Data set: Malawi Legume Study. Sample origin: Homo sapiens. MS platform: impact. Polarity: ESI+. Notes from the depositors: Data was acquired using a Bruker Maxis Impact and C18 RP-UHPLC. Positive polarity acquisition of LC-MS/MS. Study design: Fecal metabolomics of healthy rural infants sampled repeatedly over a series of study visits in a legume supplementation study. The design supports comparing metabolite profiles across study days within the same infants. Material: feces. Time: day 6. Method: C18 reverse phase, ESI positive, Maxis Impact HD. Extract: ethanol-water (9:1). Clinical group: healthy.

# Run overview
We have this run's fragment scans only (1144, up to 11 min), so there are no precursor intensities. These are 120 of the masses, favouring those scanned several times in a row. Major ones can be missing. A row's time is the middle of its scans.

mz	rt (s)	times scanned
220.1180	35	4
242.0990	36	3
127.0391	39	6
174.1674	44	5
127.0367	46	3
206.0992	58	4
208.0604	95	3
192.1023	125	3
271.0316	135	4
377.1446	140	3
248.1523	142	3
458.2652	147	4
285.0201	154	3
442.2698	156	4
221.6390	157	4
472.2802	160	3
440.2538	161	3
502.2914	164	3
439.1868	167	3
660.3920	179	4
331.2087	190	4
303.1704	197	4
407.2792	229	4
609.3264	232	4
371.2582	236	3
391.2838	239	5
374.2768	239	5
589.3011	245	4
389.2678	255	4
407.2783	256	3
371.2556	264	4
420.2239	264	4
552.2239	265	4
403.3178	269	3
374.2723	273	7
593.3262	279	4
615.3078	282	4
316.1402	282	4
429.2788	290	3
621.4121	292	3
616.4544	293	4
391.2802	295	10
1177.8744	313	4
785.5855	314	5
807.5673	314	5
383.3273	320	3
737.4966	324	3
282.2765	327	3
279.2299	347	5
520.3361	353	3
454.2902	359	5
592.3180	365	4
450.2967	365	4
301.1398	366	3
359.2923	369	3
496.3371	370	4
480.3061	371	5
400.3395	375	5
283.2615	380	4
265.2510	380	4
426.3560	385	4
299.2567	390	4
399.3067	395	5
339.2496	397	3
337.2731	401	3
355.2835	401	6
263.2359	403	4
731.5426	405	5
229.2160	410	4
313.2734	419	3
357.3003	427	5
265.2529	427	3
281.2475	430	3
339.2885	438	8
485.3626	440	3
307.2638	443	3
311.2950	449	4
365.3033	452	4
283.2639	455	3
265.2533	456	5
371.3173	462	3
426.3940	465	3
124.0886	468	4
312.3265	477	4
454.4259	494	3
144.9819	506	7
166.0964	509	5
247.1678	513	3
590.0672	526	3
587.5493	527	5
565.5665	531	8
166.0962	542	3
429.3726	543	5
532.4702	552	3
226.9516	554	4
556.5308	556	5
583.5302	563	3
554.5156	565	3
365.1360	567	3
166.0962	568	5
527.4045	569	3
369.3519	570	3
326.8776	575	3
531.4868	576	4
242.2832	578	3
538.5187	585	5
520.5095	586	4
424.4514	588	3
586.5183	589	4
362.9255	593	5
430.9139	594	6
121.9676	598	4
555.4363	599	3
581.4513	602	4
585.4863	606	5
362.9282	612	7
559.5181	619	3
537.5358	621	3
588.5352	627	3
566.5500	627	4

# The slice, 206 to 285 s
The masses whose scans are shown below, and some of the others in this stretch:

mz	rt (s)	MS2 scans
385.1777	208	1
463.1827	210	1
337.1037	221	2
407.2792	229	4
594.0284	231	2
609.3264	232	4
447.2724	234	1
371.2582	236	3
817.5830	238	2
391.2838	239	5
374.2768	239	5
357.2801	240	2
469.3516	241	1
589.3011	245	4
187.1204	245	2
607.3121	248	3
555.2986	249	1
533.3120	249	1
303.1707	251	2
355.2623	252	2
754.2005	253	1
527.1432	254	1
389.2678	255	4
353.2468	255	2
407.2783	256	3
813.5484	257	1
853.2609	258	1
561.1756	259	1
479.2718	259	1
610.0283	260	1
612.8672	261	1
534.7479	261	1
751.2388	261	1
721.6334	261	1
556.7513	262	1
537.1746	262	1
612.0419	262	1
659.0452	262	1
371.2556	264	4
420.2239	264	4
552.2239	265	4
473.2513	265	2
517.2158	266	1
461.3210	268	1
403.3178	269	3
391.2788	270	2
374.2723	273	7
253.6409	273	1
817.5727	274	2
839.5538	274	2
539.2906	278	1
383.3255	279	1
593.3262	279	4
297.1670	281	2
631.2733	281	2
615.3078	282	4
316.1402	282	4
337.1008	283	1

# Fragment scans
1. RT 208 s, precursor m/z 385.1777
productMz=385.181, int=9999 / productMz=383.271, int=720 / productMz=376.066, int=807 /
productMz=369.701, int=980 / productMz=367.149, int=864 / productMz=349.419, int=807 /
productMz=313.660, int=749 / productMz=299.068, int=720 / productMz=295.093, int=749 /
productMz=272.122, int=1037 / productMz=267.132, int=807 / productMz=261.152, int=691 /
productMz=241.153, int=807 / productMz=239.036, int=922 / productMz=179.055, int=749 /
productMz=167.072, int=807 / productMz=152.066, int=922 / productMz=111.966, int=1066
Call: Ion formula probably C21H25N2O5+. This scan alone may not settle the call.

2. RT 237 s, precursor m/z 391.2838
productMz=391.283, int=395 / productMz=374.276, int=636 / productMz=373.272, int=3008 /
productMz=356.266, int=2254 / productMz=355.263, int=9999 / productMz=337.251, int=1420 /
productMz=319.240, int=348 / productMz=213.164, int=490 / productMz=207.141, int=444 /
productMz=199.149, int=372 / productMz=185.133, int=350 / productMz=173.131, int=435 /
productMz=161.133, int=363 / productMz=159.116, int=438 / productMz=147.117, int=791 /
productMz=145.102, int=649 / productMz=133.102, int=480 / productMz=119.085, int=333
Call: The ion is C24H39O4+. Confidence 1.00. Class: Steroids and steroid derivatives.
Annotated peaks:
133.102: C10H13+
145.102: C11H13+
147.117: C11H15+
159.116: C12H15+
173.131: C13H17+
213.164: C16H21+
337.251: C24H33O+ (loss of 3 H2O)
355.263: C24H35O2+ (loss of 2 H2O)
373.272: C24H37O3+ (loss of H2O)
391.283: precursor

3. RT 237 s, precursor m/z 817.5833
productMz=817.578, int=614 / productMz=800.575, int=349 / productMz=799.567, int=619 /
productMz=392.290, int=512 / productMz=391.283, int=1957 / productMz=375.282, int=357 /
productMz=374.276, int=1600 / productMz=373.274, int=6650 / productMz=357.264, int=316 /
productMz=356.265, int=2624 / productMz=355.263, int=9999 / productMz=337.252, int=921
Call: The ion is C48H81O10+. Confidence 1.00. Class: Steroids and steroid derivatives.
Annotated peaks:
337.252: C24H33O+
355.263: C24H35O2+
373.274: C24H37O3+
391.283: C24H39O4+
799.567: C48H79O9+ (loss of H2O)
817.578: precursor

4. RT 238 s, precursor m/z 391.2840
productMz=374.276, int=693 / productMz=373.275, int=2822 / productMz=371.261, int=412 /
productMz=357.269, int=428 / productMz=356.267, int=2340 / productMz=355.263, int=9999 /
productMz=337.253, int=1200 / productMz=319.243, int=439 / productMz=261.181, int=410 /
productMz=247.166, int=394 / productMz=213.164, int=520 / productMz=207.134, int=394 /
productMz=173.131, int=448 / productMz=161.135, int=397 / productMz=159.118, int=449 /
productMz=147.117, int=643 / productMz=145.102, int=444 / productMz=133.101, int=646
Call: The ion is C24H39O4+. Confidence 1.00. Class: Steroids and steroid derivatives.
Annotated peaks:
133.101: C10H13+
145.102: C11H13+
147.117: C11H15+
159.118: C12H15+
173.131: C13H17+
213.164: C16H21+
319.243: C24H31+
337.253: C24H33O+ (loss of 3 H2O)
355.263: C24H35O2+ (loss of 2 H2O)
373.275: C24H37O3+ (loss of H2O)

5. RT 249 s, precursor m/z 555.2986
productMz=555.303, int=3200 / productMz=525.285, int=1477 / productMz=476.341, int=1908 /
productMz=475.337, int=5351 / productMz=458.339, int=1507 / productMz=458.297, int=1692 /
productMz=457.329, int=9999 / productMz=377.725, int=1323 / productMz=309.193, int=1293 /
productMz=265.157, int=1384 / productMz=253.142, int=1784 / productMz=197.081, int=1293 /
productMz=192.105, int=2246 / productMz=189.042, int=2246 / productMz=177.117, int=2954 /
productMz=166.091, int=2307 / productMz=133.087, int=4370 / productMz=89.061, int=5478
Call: Ion formula probably C27H48NaO8S+. This scan alone may not settle the call. Confidence 0.88.
Annotated peaks:
189.042: C7H9O6+
197.081: C10H13O4+
309.193: C14H29O7+
457.329: C27H46NaO4+ (loss of H2O4S)
475.337: C27H48NaO5+ (loss of SO3)
525.285: C26H46NaO7S+ (loss of CH2O)

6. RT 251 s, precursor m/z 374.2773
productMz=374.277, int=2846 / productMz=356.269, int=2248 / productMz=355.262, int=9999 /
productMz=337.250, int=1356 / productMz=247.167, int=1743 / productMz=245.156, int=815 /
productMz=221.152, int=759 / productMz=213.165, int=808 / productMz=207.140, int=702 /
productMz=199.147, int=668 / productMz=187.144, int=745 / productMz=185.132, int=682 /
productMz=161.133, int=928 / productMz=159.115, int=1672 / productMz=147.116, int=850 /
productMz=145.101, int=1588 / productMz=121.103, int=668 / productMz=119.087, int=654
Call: The ion is best explained as C22H36N3O2+.
Annotated peaks:
119.087: C9H11+
121.103: C9H13+
145.101: C11H13+
147.116: C11H15+
159.115: C12H15+
161.133: C12H17+
185.132: C14H17+
187.144: C9H19N2O2+
199.147: C15H19+
207.140: C13H19O2+
213.165: C16H21+
221.152: C14H21O2+
245.156: C16H21O2+
247.167: C16H23O2+
356.269: C22H34N3O+ (loss of H2O)
374.277: precursor

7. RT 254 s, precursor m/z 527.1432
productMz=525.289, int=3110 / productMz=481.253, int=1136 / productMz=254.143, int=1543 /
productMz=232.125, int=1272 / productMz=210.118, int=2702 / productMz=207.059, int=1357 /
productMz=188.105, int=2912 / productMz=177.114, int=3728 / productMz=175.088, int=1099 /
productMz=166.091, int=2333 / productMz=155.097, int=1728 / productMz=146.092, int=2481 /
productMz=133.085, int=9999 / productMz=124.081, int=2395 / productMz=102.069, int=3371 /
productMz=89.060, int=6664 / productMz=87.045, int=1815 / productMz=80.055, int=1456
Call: Fragments with one fitting formula: 89.060 C4H9O2+, 87.045 C4H7O2+.

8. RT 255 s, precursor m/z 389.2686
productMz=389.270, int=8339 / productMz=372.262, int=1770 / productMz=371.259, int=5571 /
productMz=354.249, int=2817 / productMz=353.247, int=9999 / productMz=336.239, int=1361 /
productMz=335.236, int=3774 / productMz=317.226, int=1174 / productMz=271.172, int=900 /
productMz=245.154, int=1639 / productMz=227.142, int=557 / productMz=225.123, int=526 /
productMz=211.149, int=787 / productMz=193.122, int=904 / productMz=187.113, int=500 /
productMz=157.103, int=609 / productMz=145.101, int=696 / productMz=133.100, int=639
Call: The ion is C24H37O4+. Confidence 1.00. Class: Steroids and steroid derivatives.
Annotated peaks:
133.100: C10H13+
145.101: C11H13+
187.113: C13H15O+
193.122: C12H17O2+
211.149: C16H19+
227.142: C16H19O+
245.154: C16H21O2+
271.172: C18H23O2+
317.226: C24H29+
335.236: C24H31O+ (loss of 3 H2O)
353.247: C24H33O2+ (loss of 2 H2O)
371.259: C24H35O3+ (loss of H2O)
389.270: precursor

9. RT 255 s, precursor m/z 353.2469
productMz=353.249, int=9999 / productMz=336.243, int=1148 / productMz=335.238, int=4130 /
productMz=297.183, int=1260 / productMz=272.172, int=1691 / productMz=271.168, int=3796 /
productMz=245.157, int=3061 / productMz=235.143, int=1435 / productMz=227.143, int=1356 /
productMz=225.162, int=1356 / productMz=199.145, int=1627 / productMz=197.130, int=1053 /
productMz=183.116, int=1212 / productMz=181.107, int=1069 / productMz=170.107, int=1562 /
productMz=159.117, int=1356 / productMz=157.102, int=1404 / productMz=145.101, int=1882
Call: The ion is C24H33O2+. Confidence 1.00. Class: Steroids and steroid derivatives. Possibly formed in the source.
Annotated peaks:
145.101: C11H13+
157.102: C12H13+
159.117: C12H15+
183.116: C14H15+
197.130: C15H17+
225.162: C17H21+
227.143: C16H19O+
271.168: C18H23O2+ (loss of C6H10)
297.183: C20H25O2+ (loss of C4H8)
335.238: C24H31O+ (loss of H2O)
353.249: precursor

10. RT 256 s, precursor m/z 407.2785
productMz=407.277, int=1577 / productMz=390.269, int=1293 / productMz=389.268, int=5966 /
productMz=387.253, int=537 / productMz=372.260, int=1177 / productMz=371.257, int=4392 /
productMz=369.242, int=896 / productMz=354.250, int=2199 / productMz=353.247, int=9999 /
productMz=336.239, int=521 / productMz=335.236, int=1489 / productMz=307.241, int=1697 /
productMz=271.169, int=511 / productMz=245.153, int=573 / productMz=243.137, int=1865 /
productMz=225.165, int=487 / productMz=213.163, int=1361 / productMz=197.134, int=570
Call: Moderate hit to 3-alpha-7-beta-12-keto, CC(CCC(=O)O)C1CCC2C3C(O)CC4CC(O)CCC4(C)C3CC(=O)C12C; C24H38O5 as [M+H]+. The formula is firmer than the structure. The spectrum does not separate it from 7-Ketodeoxycholic acid (CC(CCC(=O)O)C1CCC2C3C(=O)CC4CC(O)CCC4(C)C3CC(O)C12C). (Steroids and steroid derivatives).
Annotated peaks:
197.134: C15H17+
213.163: C16H21+
245.153: C16H21O2+
307.241: C23H31+
335.236: C24H31O+
353.247: C24H33O2+ (loss of 3 H2O)
389.268: C24H37O4+ (loss of H2O)
407.277: precursor

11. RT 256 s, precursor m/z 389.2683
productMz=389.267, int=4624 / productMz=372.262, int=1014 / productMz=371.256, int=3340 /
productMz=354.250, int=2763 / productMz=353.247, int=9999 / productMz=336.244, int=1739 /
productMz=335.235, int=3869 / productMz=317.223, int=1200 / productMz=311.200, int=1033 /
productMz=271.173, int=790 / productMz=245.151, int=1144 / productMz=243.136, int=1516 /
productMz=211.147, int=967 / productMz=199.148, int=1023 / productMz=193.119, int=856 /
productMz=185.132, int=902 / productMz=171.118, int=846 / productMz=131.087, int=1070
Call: Elutes with scan 10, and together they fit one molecule, C24H38O5, as [M+H]+ there and [M+H-H2O]+ here. So this ion is probably C24H37O4+.
Annotated peaks:
131.087: C10H11+
171.118: C13H15+
185.132: C14H17+
199.148: C15H19+
211.147: C16H19+
243.136: C16H19O2+
245.151: C16H21O2+
311.200: C21H27O2+
317.223: C24H29+
335.235: C24H31O+ (loss of 3 H2O)
353.247: C24H33O2+ (loss of 2 H2O)
371.256: C24H35O3+ (loss of H2O)
389.267: precursor

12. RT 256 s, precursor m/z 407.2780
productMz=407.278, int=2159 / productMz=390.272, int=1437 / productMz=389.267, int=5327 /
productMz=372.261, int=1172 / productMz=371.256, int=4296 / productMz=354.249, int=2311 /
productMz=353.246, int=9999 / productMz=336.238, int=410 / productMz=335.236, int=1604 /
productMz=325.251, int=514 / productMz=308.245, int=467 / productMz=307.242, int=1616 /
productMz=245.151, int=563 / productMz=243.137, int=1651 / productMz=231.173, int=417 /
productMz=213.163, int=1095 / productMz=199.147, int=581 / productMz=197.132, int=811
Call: The ion is C24H39O5+. Confidence 1.00.
Annotated peaks:
197.132: C15H17+
199.147: C15H19+
213.163: C16H21+
231.173: C16H23O+
245.151: C16H21O2+
307.242: C23H31+
325.251: C23H33O+
335.236: C24H31O+
353.246: C24H33O2+ (loss of 3 H2O)
371.256: C24H35O3+ (loss of 2 H2O)
389.267: C24H37O4+ (loss of H2O)
407.278: precursor

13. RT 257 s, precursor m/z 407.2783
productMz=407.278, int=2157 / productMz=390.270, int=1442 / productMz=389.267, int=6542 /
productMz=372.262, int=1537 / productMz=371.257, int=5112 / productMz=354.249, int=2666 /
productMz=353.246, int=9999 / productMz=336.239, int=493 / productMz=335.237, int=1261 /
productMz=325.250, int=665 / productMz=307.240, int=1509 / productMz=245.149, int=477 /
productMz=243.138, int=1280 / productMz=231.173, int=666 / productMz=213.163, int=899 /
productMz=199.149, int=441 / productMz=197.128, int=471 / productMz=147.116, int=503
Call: The ion is C24H39O5+. Confidence 1.00. Class: Steroids and steroid derivatives.
Annotated peaks:
147.116: C11H15+
199.149: C15H19+
213.163: C16H21+
231.173: C16H23O+
307.240: C23H31+
325.250: C23H33O+
335.237: C24H31O+
353.246: C24H33O2+ (loss of 3 H2O)
371.257: C24H35O3+ (loss of 2 H2O)
389.267: C24H37O4+ (loss of H2O)
407.278: precursor

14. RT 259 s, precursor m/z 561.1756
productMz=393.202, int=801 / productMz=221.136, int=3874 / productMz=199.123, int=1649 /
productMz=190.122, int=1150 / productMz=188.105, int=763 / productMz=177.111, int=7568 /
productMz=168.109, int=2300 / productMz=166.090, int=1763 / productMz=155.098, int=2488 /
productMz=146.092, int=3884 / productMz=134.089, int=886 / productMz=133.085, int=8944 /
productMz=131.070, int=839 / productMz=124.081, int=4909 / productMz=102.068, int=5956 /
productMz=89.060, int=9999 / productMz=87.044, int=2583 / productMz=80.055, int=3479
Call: Fragments with one fitting formula: 89.060 C4H9O2+, 87.044 C4H7O2+.

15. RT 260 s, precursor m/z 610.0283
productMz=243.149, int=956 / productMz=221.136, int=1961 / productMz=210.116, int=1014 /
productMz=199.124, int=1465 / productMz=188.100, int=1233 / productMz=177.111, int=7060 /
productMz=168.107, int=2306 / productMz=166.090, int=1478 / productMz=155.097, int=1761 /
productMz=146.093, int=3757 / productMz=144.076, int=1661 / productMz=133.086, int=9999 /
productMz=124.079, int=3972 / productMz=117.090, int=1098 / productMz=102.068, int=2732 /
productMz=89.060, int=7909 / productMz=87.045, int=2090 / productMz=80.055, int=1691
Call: Fragments with one fitting formula: 89.060 C4H9O2+, 87.045 C4H7O2+.

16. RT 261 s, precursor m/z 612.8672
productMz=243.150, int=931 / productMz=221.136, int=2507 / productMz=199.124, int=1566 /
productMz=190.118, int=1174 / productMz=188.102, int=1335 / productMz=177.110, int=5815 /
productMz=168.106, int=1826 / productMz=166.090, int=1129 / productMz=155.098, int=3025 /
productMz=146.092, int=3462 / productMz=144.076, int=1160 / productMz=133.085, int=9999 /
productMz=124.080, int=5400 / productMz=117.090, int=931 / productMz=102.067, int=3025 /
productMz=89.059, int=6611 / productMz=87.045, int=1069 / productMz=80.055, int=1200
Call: Fragments with one fitting formula: 89.059 C4H9O2+, 87.045 C4H7O2+.

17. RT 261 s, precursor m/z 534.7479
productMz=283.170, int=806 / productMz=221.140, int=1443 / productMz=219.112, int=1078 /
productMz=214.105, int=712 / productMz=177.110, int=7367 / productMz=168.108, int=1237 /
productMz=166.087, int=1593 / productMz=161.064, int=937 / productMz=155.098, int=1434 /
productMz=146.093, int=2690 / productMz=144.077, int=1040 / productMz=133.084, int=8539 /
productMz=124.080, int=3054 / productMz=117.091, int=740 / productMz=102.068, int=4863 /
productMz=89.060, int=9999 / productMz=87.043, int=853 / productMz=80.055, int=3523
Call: Fragments with one fitting formula: 89.060 C4H9O2+, 87.043 C4H7O2+.

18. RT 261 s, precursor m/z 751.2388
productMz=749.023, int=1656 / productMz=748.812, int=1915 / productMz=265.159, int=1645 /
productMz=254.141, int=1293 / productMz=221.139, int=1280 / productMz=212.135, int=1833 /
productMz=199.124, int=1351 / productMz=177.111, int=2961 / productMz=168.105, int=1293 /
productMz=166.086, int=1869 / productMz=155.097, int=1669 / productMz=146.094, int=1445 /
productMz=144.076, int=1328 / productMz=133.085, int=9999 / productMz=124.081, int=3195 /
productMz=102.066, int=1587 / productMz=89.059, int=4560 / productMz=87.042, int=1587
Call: Fragments with one fitting formula: 89.059 C4H9O2+, 87.042 C4H7O2+.

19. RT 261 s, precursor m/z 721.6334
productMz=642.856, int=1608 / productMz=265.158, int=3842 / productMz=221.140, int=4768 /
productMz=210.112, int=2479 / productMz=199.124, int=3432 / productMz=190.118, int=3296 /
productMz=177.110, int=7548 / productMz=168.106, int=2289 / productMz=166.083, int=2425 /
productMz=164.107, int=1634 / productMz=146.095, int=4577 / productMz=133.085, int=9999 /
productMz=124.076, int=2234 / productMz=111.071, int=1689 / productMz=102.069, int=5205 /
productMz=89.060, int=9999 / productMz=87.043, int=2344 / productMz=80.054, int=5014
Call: Fragments with one fitting formula: 89.060 C4H9O2+, 87.043 C4H7O2+.

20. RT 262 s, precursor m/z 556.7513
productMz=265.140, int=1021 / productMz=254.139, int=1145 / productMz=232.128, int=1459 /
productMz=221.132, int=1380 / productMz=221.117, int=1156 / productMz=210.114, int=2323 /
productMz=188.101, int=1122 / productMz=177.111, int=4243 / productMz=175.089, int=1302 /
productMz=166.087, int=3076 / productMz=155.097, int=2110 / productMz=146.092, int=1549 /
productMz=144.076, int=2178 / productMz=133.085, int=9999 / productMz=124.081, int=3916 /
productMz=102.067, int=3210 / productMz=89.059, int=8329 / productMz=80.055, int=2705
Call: Fragments with one fitting formula: 89.059 C4H9O2+.

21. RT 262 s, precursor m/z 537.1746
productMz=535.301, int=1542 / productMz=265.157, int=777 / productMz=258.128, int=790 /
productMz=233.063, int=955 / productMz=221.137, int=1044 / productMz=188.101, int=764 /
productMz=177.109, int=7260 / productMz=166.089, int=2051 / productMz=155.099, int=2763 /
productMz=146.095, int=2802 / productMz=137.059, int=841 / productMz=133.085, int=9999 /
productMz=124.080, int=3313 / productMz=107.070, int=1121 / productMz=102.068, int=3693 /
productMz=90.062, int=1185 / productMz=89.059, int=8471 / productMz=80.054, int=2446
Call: Fragments with one fitting formula: 107.070 C4H11O3+, 89.059 C4H9O2+.

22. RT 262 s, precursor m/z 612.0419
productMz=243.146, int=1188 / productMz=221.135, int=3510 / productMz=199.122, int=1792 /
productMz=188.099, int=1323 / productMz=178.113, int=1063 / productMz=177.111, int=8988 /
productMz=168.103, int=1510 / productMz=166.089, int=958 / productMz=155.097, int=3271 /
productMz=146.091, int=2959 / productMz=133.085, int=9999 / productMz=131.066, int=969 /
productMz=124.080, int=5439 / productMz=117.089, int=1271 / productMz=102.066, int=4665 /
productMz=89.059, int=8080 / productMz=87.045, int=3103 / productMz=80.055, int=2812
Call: Fragments with one fitting formula: 146.091 C5H12N3O2+, 89.059 C4H9O2+, 87.045 C4H7O2+.

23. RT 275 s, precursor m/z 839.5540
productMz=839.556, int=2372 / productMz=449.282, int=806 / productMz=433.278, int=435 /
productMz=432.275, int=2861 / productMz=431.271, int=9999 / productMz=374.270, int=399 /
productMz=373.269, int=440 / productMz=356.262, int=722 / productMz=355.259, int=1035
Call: The ion is C48H80NaO10+. Confidence 1.00. Class: Steroids and steroid derivatives.
Annotated peaks:
373.269: C22H38NaO3+
839.556: precursor

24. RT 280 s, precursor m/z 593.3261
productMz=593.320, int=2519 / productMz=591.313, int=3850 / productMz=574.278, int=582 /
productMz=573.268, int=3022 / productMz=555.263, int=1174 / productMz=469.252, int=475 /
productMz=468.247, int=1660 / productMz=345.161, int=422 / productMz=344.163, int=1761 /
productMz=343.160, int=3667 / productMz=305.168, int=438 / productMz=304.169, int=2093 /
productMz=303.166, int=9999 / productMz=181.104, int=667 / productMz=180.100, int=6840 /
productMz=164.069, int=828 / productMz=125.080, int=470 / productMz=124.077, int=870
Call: Ion C33H45N4O6+, likely [M+H]+ of C33H44N4O6; structure open. Confidence 0.93.
Annotated peaks:
124.077: C7H10NO+
303.166: C12H23N4O5+
343.160: C14H23N4O6+
345.161: C22H21N2O2+
468.247: C26H34N3O5+
Ranked candidates for C33H44N4O6 [M+H]+:
Urobilinogen, CCC1=C(C)C(Cc2[nH]c(Cc3[nH]c(CC4NC(=O)C(C)=C4CC)c(C)c3CCC(=O)O)c(CCC(=O)O)c2C)NC1=O (47%)
CCC1=C(C)C(Cc2[nH]c(Cc3[nH]c(CC4NC(=O)C(CC)=C4C)c(C)c3CCC(=O)O)c(CCC(=O)O)c2C)NC1=O (14%)
something else (39%)

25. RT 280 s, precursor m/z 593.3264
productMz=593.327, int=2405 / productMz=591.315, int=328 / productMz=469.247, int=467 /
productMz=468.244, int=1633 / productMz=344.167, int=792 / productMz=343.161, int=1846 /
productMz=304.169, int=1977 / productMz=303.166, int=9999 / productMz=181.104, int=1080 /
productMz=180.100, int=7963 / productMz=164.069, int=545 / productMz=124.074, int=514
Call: Ion C33H45N4O6+, likely [M+H]+ of C33H44N4O6; structure open. Confidence 0.99.
Annotated peaks:
303.166: C12H23N4O5+
468.244: C26H34N3O5+
593.327: precursor
Ranked candidates for C33H44N4O6 [M+H]+:
Urobilinogen, CCC1=C(C)C(Cc2[nH]c(Cc3[nH]c(CC4NC(=O)C(C)=C4CC)c(C)c3CCC(=O)O)c(CCC(=O)O)c2C)NC1=O (47%)
CCC1=C(C)C(Cc2[nH]c(Cc3[nH]c(CC4NC(=O)C(CC)=C4C)c(C)c3CCC(=O)O)c(CCC(=O)O)c2C)NC1=O (14%)
something else (39%)

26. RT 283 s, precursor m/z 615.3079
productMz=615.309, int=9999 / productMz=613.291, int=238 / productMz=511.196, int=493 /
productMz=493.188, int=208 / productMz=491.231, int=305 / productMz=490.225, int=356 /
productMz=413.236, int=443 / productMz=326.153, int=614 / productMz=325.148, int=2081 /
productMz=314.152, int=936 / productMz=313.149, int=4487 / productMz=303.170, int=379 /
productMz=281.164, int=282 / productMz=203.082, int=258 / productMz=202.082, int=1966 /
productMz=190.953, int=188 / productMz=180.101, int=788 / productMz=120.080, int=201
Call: Elutes with scan 24, and the two masses fit one molecule, C33H44N4O6, as [M+H]+ there and [M+Na]+ here. [M+Na]+ of C33H44N4O6; best candidate, uncertain: Urobilinogen, CCC1=C(C)C(Cc2[nH]c(Cc3[nH]c(CC4NC(=O)C(C)=C4CC)c(C)c3CCC(=O)O)c(CCC(=O)O)c2C)NC1=O. Confidence 0.52. Class: Tetrapyrroles and derivatives.
Ranked candidates for C33H44N4O6 [M+Na]+:
Urobilinogen, CCC1=C(C)C(Cc2[nH]c(Cc3[nH]c(CC4NC(=O)C(C)=C4CC)c(C)c3CCC(=O)O)c(CCC(=O)O)c2C)NC1=O (52%)
CCC1=C(C)C(Cc2[nH]c(Cc3[nH]c(CC4NC(=O)C(CC)=C4C)c(C)c3CCC(=O)O)c(CCC(=O)O)c2C)NC1=O (16%)
something else (32%)

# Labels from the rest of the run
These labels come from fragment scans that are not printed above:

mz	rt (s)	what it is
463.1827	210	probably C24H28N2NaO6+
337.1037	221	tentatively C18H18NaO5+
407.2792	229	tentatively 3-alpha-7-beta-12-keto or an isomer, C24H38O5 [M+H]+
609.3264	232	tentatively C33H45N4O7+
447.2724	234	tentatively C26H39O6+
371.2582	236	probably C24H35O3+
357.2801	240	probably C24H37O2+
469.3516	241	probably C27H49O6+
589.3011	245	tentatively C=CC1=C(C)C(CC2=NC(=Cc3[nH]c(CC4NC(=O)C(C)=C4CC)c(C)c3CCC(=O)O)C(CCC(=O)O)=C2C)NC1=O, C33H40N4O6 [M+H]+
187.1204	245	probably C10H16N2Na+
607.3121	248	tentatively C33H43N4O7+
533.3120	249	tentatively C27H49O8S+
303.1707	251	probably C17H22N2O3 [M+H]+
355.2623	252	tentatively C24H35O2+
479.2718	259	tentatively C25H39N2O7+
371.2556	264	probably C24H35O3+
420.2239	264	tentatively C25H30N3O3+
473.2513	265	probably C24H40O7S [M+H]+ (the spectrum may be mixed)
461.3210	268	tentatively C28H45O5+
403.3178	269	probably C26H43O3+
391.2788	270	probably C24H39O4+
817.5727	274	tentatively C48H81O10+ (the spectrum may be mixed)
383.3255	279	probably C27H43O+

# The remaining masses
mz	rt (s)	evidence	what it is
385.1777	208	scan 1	tentatively C21H25N2O5+
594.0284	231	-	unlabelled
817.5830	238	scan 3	C48H81O10+
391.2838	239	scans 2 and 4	C24H39O4+
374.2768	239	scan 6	C22H36N3O2+
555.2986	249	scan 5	tentatively C27H48NaO8S+
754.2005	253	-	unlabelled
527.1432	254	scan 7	unlabelled
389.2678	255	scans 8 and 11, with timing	probably [M+H-H2O]+ of the molecule that gives 407.2783 (tentatively 3-alpha-7-beta-12-keto or an isomer)
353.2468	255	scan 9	C24H33O2+
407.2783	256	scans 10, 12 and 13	tentatively 3-alpha-7-beta-12-keto or an isomer, C24H38O5 [M+H]+
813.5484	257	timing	probably [2M+H]+ of the molecule that gives 407.2783 (tentatively 3-alpha-7-beta-12-keto or an isomer)
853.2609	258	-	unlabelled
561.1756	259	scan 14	unlabelled
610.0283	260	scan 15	unlabelled
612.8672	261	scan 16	unlabelled
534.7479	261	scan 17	unlabelled
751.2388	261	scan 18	unlabelled
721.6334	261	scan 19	unlabelled
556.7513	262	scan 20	unlabelled
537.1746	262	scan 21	unlabelled
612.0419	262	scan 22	unlabelled
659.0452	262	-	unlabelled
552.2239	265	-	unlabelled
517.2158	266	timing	probably [M+2Na-H]+ of the molecule that gives 473.2513 (C24H40O7S)
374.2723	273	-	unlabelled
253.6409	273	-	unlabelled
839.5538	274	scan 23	C48H80NaO10+
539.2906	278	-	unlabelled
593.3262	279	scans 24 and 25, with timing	probably [M+H]+ of the molecule that gives 615.3078 (tentatively Urobilinogen)
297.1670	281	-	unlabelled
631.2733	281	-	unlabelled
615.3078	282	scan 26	tentatively Urobilinogen, C33H44N4O6 [M+Na]+
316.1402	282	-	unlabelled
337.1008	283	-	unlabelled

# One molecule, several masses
- At 256 s, 3 masses probably come from one molecule, tentatively 3-alpha-7-beta-12-keto or an isomer (C24H38O5): 407.2783 [M+H]+, 389.2678 [M+H-H2O]+ and 813.5484 [2M+H]+.
- At 265 s, 2 masses probably come from one molecule, C24H40O7S: 473.2513 [M+H]+ and 517.2158 [M+2Na-H]+.
- At 282 s, 2 masses probably come from one molecule, tentatively Urobilinogen (C33H44N4O6): 615.3078 [M+Na]+ and 593.3262 [M+H]+.